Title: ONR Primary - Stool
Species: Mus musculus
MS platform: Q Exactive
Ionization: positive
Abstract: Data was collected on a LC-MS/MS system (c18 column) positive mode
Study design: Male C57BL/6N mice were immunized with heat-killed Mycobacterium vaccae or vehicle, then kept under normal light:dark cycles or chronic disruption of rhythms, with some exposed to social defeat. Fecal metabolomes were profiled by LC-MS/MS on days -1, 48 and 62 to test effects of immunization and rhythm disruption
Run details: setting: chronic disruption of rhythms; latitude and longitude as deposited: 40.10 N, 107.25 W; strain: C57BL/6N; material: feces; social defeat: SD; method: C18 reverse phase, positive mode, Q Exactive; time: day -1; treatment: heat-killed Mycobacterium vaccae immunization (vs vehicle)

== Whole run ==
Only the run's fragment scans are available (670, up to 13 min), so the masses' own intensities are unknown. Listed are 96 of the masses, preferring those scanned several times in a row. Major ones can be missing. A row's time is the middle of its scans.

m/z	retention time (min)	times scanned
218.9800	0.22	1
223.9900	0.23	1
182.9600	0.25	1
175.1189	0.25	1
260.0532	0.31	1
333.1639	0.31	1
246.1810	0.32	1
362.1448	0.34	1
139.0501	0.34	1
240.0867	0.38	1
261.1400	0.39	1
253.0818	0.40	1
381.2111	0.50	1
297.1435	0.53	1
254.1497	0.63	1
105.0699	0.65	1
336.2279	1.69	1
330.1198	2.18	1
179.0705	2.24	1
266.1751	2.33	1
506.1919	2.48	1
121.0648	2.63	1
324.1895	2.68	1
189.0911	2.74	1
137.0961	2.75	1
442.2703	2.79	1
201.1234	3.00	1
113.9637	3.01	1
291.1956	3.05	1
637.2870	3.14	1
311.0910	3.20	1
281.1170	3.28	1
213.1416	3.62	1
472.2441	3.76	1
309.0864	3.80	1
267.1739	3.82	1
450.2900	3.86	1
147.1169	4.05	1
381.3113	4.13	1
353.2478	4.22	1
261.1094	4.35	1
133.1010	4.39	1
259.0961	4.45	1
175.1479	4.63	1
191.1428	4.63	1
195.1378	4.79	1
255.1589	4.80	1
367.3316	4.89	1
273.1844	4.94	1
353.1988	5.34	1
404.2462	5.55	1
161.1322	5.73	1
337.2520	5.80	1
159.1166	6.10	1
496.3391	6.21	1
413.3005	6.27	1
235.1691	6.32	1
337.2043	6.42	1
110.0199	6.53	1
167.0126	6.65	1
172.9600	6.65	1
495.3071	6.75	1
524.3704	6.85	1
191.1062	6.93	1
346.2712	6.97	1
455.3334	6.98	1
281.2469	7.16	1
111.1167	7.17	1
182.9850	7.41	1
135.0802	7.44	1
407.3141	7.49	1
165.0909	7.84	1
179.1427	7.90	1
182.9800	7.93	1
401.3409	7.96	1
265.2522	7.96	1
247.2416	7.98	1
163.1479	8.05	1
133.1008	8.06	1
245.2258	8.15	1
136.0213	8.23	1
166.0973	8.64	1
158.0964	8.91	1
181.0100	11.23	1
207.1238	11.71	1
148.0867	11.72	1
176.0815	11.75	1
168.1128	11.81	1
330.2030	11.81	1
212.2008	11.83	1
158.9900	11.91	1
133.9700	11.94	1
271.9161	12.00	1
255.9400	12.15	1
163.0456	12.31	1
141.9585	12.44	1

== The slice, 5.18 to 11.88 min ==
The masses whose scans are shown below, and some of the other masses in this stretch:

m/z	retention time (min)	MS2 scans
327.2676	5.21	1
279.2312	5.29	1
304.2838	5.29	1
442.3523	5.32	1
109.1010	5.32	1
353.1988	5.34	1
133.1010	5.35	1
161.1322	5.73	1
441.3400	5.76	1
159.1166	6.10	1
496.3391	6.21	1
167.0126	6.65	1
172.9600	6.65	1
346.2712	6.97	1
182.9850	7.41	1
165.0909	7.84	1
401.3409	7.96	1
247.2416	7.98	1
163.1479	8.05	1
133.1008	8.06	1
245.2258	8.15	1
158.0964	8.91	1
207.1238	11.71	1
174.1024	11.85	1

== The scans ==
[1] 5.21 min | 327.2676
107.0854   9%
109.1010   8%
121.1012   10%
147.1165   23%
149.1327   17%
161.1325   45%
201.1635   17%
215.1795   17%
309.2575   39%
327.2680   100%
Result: Composition C23H35O+; not identified further. (p = 1.00).
Annotated peaks: 107.0854: C8H11+; 109.1010: C8H13+; 121.1012: C9H13+; 147.1165: C11H15+; 149.1327: C11H17+; 161.1325: C12H17+; 201.1635: C15H21+; 215.1795: C16H23+; 309.2575: C23H33+ (H2O lost); 327.2680: precursor
Ranked candidates for C23H34O [M+H]+: C=C1C=CCC23CCC4C(CCC5CC(O)CCC54C)C2CCC13, p=0.07; C#CC(C)C1CCC2C3CC=C4CC(O)CCC4(C)C3CCC12C, p=0.06; CC1CC(O)CC2CCC3=C4CCC5CCCCC5C4=CCC3C12, p=0.03; something else, p=0.84

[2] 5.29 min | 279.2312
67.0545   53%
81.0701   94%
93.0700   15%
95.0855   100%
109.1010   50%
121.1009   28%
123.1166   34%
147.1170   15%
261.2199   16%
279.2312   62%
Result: Composition C18H31O2+; not identified further. (p = 1.00). Likely class: Fatty Acyls.
Annotated peaks: 67.0545: C5H7+; 81.0701: C6H9+; 93.0700: C7H9+; 95.0855: C7H11+; 109.1010: C8H13+; 121.1009: C9H13+; 123.1166: C9H15+; 147.1170: C11H15+; 261.2199: C18H29O+ (H2O lost); 279.2312: precursor

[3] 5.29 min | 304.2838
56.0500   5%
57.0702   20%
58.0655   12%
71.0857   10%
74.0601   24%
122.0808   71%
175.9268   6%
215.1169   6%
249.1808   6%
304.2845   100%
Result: Likely formula C17H37NO3 ([M+H]+, ion C17H38NO3+). (p = 0.77).
Annotated peaks: 56.0500: C3H6N+; 57.0702: C4H9+; 58.0655: C3H8N+; 71.0857: C5H11+; 74.0601: C3H8NO+; 122.0808: C4H12NO3+; 304.2845: precursor
Ranked candidates for C17H37NO3 [M+H]+: N,N-bis(2-hydroxyethyl)tridecan-1-amine oxide, CCCCCCCCCCCCC[N+]([O-])(CCO)CCO, p=0.51; CCCCCCCCCCCC(C)[N+]([O-])(CCO)CCO (in silico), p=0.03; something else, p=0.46

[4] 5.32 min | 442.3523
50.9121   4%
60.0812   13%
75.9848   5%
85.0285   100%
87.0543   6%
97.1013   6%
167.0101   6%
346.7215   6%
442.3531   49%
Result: acylcarnitine; CAR 18:1;O; C25H47NO5; [M+H]+.
Annotated peaks: 60.0812: C3H10N+; 85.0285: C4H5O2+; 97.1013: C7H13+; 442.3531: precursor

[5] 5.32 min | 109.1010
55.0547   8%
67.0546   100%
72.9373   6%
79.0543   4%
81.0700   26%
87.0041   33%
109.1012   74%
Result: Composition C8H13+; not identified further. (p = 1.00).
Annotated peaks: 55.0547: C4H7+ (C4H6 lost); 67.0546: C5H7+ (C3H6 lost); 79.0543: C6H7+ (C2H6 lost); 81.0700: C6H9+ (C2H4 lost); 109.1012: precursor

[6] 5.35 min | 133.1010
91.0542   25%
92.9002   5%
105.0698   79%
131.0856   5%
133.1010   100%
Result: Composition C10H13+; not identified further. (p = 1.00).
Annotated peaks: 91.0542: C7H7+ (C3H6 lost); 105.0698: C8H9+ (C2H4 lost); 133.1010: precursor

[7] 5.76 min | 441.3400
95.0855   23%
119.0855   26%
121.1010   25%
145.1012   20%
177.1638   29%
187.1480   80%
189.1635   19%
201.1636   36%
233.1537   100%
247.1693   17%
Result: Ranked ion formulas (unconfirmed): C26H49O3S+, score 0.53. Under C26H49O3S+: assigned product ions: 233.1537 C15H21O2+, 201.1636 C15H21+, 189.1635 C14H21+, 187.1480 C14H19+, 177.1638 C13H21+, 145.1012 C11H13+, 121.1010 C9H13+, 119.0855 C9H11+, 95.0855 C7H11+.

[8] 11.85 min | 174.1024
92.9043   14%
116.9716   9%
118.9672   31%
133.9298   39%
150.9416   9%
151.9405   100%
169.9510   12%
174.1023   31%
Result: Best ion formula, uncertain: C10H12N3+. This scan alone may not settle the call. Much of the strong signal is not assigned to this ion.

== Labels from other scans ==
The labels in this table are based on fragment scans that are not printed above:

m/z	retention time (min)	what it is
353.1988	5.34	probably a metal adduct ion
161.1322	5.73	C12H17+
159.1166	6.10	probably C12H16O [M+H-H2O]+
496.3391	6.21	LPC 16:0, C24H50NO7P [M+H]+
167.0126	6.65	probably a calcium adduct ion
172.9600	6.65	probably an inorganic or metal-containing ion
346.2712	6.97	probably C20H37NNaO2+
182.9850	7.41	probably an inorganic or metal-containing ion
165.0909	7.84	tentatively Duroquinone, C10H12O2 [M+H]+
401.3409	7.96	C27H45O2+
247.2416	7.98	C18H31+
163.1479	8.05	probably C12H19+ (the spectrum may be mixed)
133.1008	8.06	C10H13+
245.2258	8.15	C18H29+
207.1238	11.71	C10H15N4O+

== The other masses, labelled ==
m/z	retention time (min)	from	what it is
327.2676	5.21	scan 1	C23H35O+
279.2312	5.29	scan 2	C18H31O2+
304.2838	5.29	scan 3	probably C17H37NO3 [M+H]+
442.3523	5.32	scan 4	CAR 18:1;O, C25H47NO5 [M+H]+
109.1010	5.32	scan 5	C8H13+
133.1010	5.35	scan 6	C10H13+
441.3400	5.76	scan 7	unlabelled
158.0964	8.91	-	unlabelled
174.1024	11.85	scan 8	tentatively C10H12N3+ (the spectrum may be mixed)